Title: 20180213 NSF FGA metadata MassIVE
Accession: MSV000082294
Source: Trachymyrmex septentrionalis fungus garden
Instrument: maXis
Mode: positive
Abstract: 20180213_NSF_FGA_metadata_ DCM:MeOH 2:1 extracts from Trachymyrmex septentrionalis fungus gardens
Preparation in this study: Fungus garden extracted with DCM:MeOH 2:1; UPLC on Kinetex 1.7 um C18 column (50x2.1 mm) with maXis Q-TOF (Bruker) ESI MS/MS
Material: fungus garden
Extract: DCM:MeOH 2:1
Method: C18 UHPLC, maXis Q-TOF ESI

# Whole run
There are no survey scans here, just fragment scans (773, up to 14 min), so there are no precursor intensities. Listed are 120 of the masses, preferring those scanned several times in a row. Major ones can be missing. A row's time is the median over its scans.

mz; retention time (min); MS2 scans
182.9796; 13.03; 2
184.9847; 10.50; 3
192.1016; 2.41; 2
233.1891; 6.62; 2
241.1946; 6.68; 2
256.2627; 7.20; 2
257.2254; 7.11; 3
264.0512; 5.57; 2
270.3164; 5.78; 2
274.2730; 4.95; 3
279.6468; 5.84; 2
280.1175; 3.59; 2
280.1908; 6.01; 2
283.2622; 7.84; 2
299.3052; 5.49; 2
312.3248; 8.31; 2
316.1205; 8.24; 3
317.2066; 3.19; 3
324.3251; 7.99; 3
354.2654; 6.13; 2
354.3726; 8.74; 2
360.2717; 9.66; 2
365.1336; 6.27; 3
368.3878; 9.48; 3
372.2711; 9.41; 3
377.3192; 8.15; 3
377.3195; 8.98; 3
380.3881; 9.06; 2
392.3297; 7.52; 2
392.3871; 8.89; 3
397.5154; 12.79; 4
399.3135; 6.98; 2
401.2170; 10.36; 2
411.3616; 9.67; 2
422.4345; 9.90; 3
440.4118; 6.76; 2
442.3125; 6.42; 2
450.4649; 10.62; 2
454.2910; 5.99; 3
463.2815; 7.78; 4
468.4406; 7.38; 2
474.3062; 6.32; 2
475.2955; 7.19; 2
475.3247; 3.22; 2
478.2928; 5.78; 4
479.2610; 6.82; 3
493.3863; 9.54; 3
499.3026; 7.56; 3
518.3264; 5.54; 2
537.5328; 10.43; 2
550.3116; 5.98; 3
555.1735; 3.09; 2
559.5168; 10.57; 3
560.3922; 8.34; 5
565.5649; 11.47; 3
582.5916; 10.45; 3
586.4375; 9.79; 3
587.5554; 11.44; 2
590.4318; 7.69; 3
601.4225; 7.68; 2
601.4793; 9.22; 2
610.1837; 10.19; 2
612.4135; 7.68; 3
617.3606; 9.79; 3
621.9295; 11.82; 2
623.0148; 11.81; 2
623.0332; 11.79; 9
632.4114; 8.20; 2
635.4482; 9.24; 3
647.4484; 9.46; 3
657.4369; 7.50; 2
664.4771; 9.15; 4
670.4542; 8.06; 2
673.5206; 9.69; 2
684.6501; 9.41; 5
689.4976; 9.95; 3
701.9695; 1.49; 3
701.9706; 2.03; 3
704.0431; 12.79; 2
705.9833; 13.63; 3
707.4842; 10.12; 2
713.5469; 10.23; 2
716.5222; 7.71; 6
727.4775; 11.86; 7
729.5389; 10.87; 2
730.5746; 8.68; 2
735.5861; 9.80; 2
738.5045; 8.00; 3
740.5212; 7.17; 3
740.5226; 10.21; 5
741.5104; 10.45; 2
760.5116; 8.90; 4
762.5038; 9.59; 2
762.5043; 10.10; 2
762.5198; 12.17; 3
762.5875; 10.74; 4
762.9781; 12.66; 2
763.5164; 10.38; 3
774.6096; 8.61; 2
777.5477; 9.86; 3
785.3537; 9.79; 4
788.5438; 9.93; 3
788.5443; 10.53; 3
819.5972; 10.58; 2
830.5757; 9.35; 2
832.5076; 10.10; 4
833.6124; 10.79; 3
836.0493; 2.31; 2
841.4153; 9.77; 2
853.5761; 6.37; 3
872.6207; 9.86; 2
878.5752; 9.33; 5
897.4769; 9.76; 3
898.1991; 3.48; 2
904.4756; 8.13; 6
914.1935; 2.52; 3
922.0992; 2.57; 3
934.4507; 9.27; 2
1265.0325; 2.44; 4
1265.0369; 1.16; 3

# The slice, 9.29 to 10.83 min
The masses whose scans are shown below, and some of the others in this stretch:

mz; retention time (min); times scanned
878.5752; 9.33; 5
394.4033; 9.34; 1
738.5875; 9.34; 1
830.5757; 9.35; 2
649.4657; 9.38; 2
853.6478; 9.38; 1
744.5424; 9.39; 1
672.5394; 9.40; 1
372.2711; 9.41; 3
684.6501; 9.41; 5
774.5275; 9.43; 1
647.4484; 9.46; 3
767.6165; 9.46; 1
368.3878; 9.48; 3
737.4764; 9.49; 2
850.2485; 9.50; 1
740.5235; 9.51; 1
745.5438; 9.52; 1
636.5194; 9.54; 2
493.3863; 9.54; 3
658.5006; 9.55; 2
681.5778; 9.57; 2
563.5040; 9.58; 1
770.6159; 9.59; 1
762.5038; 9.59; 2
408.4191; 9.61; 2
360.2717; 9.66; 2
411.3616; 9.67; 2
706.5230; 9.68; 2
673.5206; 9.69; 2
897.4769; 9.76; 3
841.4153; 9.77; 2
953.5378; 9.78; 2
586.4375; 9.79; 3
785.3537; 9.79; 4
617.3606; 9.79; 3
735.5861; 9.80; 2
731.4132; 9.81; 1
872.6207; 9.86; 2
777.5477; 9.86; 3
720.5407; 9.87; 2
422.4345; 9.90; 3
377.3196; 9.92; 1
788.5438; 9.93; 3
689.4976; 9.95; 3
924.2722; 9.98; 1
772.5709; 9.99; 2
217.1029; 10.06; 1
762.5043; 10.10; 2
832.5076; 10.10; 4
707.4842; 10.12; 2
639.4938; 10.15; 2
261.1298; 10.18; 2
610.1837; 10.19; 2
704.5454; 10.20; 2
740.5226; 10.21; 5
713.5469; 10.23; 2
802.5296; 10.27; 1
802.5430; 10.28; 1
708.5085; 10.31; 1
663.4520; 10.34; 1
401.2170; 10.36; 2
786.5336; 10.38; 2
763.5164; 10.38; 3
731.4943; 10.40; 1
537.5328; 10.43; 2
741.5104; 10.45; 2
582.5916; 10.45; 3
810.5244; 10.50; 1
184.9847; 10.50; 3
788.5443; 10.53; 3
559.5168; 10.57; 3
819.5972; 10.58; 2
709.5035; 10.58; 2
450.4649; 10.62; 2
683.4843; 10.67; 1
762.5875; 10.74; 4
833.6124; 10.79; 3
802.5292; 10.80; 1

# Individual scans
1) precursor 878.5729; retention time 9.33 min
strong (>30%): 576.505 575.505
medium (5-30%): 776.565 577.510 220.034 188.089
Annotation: Tentatively CCCCCC=CCC=CCCCCCCCC(=O)OC(COC(=O)CCCCCCCCCCCCCCC)COP(=O)(O)OCCNCC1(O)OCC(O)C(O)C1O or a related isomer (C45H84NO13P, [M+H]+). Estimated probability 0.56. Class: Glycerophospholipids.

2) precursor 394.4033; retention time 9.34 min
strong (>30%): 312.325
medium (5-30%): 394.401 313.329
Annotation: Tentative composition C26H52NO+. This scan alone may not settle the call. Estimated probability 0.75.
Candidates for C26H51NO [M+H]+, with the chance of each: N-octyloctadec-9-enamide, CCCCCCCCC=CCCCCCCCC(=O)NCCCCCCCC, p=22%; N-butyldocos-13-enamide, CCCCCCCCC=CCCCCCCCCCCCC(=O)NCCCC, p=7%; N,N-dibutyloctadec-9-enamide, CCCCCCCCC=CCCCCCCCC(=O)N(CCCC)CCCC, p=5%; not listed, p=66%

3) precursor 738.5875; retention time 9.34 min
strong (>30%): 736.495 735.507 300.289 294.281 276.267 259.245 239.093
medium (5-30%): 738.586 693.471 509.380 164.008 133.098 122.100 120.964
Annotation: Assigned ions: 300.289 C18H38NO2+, 294.281 C19H36NO+, 276.267 C19H34N+, 239.093 C12H15O5+. Tentative composition C43H80NO8+. Some main peaks are unassigned, so the spectrum may be mixed.

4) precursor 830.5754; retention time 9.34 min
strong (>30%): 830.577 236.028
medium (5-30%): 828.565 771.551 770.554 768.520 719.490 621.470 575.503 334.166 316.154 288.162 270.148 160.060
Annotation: Precursor loses C2H4O2 to 770.554.

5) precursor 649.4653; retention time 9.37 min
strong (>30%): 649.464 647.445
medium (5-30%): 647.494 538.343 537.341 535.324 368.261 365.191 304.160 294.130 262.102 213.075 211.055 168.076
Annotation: Unassigned.

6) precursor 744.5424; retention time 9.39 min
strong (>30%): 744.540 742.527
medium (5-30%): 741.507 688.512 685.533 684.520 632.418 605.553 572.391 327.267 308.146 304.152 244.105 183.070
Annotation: Precursor loses C2H4O2 to 684.520.

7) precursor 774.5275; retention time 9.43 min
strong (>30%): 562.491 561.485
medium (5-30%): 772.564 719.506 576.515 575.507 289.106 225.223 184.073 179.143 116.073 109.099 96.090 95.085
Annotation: Assigned ions: 561.485 C36H65O4+, 184.073 C5H15NO4P+. Probably PS 35:2, C41H76NO10P, as [M+H]+. Estimated probability 0.75.

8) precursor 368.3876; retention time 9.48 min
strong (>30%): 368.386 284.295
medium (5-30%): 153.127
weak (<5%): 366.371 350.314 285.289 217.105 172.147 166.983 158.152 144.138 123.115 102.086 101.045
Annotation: Fragment formulas: 284.295 C18H38NO+, 153.127 C10H17O+. Tentatively N-hexyloctadecanamide, CCCCCCCCCCCCCCCCCC(=O)NCCCCCC or a related isomer (C24H49NO, [M+H]+). Estimated probability 0.51.
Candidates for C24H49NO [M+H]+, with the chance of each: N-hexyloctadecanamide, CCCCCCCCCCCCCCCCCC(=O)NCCCCCC, p=34%; not listed, p=66%

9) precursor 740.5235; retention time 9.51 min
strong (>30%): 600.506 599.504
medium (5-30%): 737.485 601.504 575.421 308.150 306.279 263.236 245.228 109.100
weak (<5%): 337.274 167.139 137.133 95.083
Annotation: Level 3: PE 36:4 | C41H74NO8P | [M+H]+. Sum composition; the individual chains are not resolved.

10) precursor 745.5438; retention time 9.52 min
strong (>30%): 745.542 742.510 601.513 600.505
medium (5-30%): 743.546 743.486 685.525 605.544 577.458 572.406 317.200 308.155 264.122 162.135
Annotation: Precursor loses C2H4O2 to 685.525.

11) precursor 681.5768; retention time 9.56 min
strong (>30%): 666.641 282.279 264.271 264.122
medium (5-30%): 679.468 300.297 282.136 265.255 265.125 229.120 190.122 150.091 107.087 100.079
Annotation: Assigned ions: 282.279 C18H36NO+, 264.122 C14H18NO4+, 229.120 C10H17N2O4+, 190.122 C12H16NO+. Tentative composition C40H77N2O6+.

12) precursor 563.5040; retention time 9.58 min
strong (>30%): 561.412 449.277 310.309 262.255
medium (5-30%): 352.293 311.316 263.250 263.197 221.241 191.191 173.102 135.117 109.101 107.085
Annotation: By mass alone: 173.102 C6H13N4O2+, 135.117 C10H15+, 109.101 C8H13+.

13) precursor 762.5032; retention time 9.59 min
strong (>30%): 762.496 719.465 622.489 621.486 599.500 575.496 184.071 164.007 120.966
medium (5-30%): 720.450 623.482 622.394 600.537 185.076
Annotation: Appears at about the same time as scan 9, and together they fit one molecule, C41H74NO8P, as [M+H]+ there and [M+Na]+ here. That would make the ion C41H74NNaO8P+.

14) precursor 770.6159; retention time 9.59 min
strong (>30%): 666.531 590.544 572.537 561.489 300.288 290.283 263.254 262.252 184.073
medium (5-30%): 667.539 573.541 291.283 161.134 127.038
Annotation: No confident match or formula.

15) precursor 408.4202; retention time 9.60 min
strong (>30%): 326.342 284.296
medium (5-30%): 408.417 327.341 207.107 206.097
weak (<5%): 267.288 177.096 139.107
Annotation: Ion C27H54NO+, likely [M+H]+ of C27H53NO; structure open. This scan alone may not settle the call. Estimated probability 0.81.
Candidates for C27H53NO [M+H]+, with the chance of each: CCCCCCCCCCCCCCCCCC(=O)N(C(C)C)C1CCCCC1 (in silico), p=10%; not listed, p=90%

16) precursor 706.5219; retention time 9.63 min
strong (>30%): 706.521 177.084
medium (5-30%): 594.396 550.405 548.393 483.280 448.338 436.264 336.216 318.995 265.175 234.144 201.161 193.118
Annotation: No confident match or formula.

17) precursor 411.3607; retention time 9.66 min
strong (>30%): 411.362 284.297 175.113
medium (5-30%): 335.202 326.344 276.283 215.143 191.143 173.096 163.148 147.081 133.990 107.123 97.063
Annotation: Tentative composition C29H47O+. This scan alone may not settle the call. Some main peaks are unassigned, so the spectrum may be mixed.

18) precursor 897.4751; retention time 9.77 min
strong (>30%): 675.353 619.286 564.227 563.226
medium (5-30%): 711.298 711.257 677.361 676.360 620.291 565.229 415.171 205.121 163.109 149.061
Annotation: Tentative composition C53H69O12+. Estimated probability 0.57.
Candidates for C53H68O12 [M+H]+, with the chance of each: CC(C)(C)c1cc(CCC(=O)OCC(COC(=O)CCc2ccc(O)cc2)(COC(=O)CCc2ccc(O)cc2)COC(=O)CCc2cc(C(C)(C)C)c(O)c(C(C)(C)C)c2)ccc1O (in silico), p=14%; not listed, p=86%

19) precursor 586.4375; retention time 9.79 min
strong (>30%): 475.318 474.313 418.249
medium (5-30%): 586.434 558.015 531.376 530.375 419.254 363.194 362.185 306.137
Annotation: Precursor loses C4H8 to 530.375. Peaks explained: 530.375 C32H53NO3P+, 474.313 C28H45NO3P+, 418.249 C24H37NO3P+, 362.185 C20H29NO3P+. Ion C36H61NO3P+, likely [M+H]+ of C36H60NO3P; structure open. Estimated probability 0.80. Class: Benzene and substituted derivatives.
Candidates for C36H60NO3P [M+H]+, with the chance of each: CCCCN(CCCC)P(=O)(Oc1ccc(C(C)(C)C)cc1C(C)(C)C)Oc1ccc(C(C)(C)C)cc1C(C)(C)C (in silico), p=11%; CC(C)(C)c1cc(C(C)(C)C)c(OP(N)(=O)Oc2c(C(C)(C)C)cc(C(C)(C)C)cc2C(C)(C)C)c(C(C)(C)C)c1 (in silico), p=3%; not listed, p=86%

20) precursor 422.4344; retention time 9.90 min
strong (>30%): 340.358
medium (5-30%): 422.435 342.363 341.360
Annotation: Likely N-cyclohexyldocosanamide, CCCCCCCCCCCCCCCCCCCCCC(=O)NC1CCCCC1 or a close isomer (C28H55NO, [M+H]+). Estimated probability 0.74. Class: Fatty Acyls.

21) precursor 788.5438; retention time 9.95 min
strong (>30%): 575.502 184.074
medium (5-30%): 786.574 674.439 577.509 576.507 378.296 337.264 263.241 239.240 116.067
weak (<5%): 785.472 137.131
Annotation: Assigned product ions: 575.502 C37H67O4+, 184.074 C5H15NO4P+. Ion C42H79NO10P+, likely [M+H]+ of C42H78NO10P; structure open. Estimated probability 0.93. Class: Glycerophospholipids.
Candidates for C42H78NO10P [M+H]+, with the chance of each: CCCCCC=CCC=CCCCCCCCC(=O)OC(COC(=O)CCCCCCCCCCCCCCC)COP(=O)(O)OCCNC(C)C(=O)O, p=21%; not listed, p=79%

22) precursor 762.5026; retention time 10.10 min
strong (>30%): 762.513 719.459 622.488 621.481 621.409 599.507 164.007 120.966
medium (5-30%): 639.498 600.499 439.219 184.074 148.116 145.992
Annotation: Precursor loses C2H8NO4P to 621.481. Fragment formulas: 719.459 C39H69NaO8P+, 622.488 C35H70NNaO4P+, 599.507 C39H67O4+, 164.007 C2H8NNaO4P+. Tentative composition C41H74NNaO8P+. Estimated probability 0.75. Class: Glycerophospholipids.

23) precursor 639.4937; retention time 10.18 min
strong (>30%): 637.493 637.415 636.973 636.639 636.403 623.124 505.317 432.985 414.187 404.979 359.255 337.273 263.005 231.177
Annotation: Tentative composition C41H67O5+. This scan alone may not settle the call.

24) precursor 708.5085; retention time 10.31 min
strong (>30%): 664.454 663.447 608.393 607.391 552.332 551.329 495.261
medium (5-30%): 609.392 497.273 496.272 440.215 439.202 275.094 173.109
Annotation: Precursor loses C2H7N to 663.447. Tentative formulas, best first: C37H76NO7P2+, score 0.18.

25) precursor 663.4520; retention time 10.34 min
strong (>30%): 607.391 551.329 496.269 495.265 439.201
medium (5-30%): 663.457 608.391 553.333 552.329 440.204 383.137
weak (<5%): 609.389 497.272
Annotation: Peaks explained: 607.391 C38H56O4P+, 551.329 C34H48O4P+, 495.265 C30H40O4P+, 439.201 C26H32O4P+. Neutral formula C42H63O4P ([M+H]+); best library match Tris(2,4-di-tert-butylphenyl)phosphate, SMILES CC(C)(C)c1ccc(OP(=O)(Oc2ccc(C(C)(C)C)cc2C(C)(C)C)Oc2ccc(C(C)(C)C)cc2C(C)(C)C)c(C(C)(C)C)c1. Compound class: Organic phosphoric acids and derivatives.

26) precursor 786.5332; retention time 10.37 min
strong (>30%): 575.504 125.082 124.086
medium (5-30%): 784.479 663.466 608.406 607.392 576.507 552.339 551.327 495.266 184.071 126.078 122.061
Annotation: By mass alone: 122.061 C7H8NO+.

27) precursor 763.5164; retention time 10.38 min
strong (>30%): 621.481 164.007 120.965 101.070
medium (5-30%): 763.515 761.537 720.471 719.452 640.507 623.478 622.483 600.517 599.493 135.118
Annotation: By mass alone: 101.070 C4H9N2O+.

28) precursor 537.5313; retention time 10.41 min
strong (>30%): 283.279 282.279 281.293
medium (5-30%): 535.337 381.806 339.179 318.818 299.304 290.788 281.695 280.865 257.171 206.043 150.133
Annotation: The ion is C34H69N2O2+. This scan alone may not settle the call.

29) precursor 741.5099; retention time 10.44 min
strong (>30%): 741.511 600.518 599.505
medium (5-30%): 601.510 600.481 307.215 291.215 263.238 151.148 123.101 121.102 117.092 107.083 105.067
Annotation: By mass alone: 151.148 C11H19+, 121.102 C9H13+, 117.092 C6H13O2+.

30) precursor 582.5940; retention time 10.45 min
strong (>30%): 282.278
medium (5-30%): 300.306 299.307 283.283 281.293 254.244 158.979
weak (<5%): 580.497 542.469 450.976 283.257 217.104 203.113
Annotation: Tentatively N-[2-(hexadecanoylamino)ethyl]octadecanamide, CCCCCCCCCCCCCCCCCC(=O)NCCNC(=O)CCCCCCCCCCCCCCC or a related isomer (C36H72N2O2, [M+NH4]+). This scan alone may not settle the call. Estimated probability 0.67.

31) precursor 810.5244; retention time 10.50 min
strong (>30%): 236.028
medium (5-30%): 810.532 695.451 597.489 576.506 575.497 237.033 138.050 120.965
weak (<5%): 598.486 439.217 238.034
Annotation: Peaks explained: 597.489 C39H65O4+, 236.028 C5H12NNaO6P+. Ion C42H78NNaO10P+, likely [M+Na]+ of C42H78NO10P; structure open. Estimated probability 0.88. Class: Glycerophospholipids.
Candidates for C42H78NO10P [M+Na]+, with the chance of each: CCCCCC=CCC=CCCCCCCCC(=O)OC(COC(=O)CCCCCCCCCCCCCCC)COP(=O)(O)OCCNC(C)C(=O)O, p=46%; not listed, p=54%

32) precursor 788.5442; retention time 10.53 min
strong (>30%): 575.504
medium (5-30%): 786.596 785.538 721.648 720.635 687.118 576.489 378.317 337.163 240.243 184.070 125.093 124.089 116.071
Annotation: Elutes with scan 31, and the two masses fit one molecule, C42H78NO10P, as [M+Na]+ there and [M+H]+ here. The ion is then C42H79NO10P+.

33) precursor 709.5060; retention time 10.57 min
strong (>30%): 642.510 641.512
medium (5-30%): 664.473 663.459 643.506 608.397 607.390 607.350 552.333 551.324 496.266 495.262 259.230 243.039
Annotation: Tentative composition C37H74O10P+. Another ion of the same compound would help confirm this.

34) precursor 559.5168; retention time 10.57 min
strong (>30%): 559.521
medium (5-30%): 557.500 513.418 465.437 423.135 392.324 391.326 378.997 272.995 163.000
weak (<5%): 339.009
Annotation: Tentative composition C34H68N2NaO2+. Another ion of the same compound would help confirm this.

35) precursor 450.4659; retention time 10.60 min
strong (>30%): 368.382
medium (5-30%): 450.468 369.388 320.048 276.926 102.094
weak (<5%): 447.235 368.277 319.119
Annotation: Tentative composition C30H60NO+. This scan alone may not settle the call. Some main peaks are unassigned, so the spectrum may be mixed.

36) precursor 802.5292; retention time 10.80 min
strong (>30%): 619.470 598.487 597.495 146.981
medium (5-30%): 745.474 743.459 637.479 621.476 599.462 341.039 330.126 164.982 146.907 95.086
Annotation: Precursor loses C3H9N to 743.459. By mass alone: 95.086 C7H11+.

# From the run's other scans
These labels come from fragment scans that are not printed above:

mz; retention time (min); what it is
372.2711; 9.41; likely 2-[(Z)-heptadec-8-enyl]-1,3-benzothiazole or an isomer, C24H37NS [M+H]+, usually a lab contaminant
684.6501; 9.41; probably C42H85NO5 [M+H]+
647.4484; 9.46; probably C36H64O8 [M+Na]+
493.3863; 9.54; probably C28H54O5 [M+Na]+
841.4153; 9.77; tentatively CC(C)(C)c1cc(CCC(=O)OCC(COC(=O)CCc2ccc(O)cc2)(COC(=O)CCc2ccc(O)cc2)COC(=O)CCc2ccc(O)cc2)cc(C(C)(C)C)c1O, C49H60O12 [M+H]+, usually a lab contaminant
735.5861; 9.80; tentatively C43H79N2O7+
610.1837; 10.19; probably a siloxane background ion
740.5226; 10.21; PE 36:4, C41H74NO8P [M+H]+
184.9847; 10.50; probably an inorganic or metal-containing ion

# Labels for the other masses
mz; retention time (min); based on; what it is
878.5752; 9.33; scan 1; tentatively CCCCCC=CCC=CCCCCCCCC(=O)OC(COC(=O)CCCCCCCCCCCCCCC)COP(=O)(O)OCCNCC1(O)OCC(O)C(O)C1O or an isomer, C45H84NO13P [M+H]+
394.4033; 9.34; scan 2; tentatively C26H52NO+
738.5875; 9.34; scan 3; tentatively C43H80NO8+ (the spectrum may be mixed)
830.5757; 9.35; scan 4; no label
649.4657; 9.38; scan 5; no label
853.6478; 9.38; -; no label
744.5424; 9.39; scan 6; no label
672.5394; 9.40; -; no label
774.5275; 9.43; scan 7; likely PS 35:2, C41H76NO10P [M+H]+
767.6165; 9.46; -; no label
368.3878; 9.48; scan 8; tentatively N-hexyloctadecanamide or an isomer, C24H49NO [M+H]+
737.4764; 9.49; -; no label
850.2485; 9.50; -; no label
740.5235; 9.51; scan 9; PE 36:4, C41H74NO8P [M+H]+
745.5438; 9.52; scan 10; no label
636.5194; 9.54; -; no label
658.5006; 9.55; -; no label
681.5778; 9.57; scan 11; tentatively C40H77N2O6+
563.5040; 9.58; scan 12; no label
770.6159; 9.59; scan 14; no label
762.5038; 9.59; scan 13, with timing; probably [M+Na]+ of the molecule that gives 740.5235 (PE 36:4)
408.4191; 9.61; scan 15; probably C27H53NO [M+H]+
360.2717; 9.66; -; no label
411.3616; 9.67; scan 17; tentatively C29H47O+ (the spectrum may be mixed)
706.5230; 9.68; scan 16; no label
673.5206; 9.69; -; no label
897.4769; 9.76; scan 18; tentatively C53H69O12+
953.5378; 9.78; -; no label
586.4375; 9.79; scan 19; probably C36H60NO3P [M+H]+
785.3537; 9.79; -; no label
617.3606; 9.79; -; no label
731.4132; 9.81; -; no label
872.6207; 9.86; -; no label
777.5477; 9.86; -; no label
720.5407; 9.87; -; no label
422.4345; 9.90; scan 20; likely N-cyclohexyldocosanamide or an isomer, C28H55NO [M+H]+, usually a lab contaminant
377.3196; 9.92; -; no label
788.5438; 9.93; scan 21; probably C42H78NO10P [M+H]+
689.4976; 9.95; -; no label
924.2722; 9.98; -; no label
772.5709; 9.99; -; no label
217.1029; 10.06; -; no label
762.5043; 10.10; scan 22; tentatively C41H74NNaO8P+
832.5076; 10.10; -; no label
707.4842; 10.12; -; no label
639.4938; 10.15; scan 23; tentatively C41H67O5+
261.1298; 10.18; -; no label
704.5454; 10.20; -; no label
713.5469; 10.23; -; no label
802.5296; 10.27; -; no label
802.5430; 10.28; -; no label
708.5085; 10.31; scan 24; no label
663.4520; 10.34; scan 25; putatively Tris(2,4-di-tert-butylphenyl)phosphate, C42H63O4P [M+H]+, usually a lab contaminant
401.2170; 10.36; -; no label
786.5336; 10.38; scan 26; no label
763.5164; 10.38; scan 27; no label
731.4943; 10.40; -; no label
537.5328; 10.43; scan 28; probably C34H69N2O2+
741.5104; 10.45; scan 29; no label
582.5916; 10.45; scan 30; tentatively N-[2-(hexadecanoylamino)ethyl]octadecanamide or an isomer, C36H72N2O2 [M+NH4]+, usually a lab contaminant
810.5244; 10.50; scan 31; probably C42H78NO10P [M+Na]+
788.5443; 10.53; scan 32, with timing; probably [M+H]+ of the molecule that gives 810.5244 (C42H78NO10P)
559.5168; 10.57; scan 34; tentatively C34H68N2NaO2+
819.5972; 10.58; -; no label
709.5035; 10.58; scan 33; tentatively C37H74O10P+
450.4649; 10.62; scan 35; tentatively C30H60NO+ (the spectrum may be mixed)
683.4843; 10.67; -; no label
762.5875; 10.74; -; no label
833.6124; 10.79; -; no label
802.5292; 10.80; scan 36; no label

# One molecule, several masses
- At 9.51 min, 2 masses probably come from one molecule, PE 36:4 (C41H74NO8P): 740.5235 [M+H]+ and 762.5038 [M+Na]+.
- At 10.50 min, 2 masses probably come from one molecule, C42H78NO10P: 810.5244 [M+Na]+ and 788.5443 [M+H]+.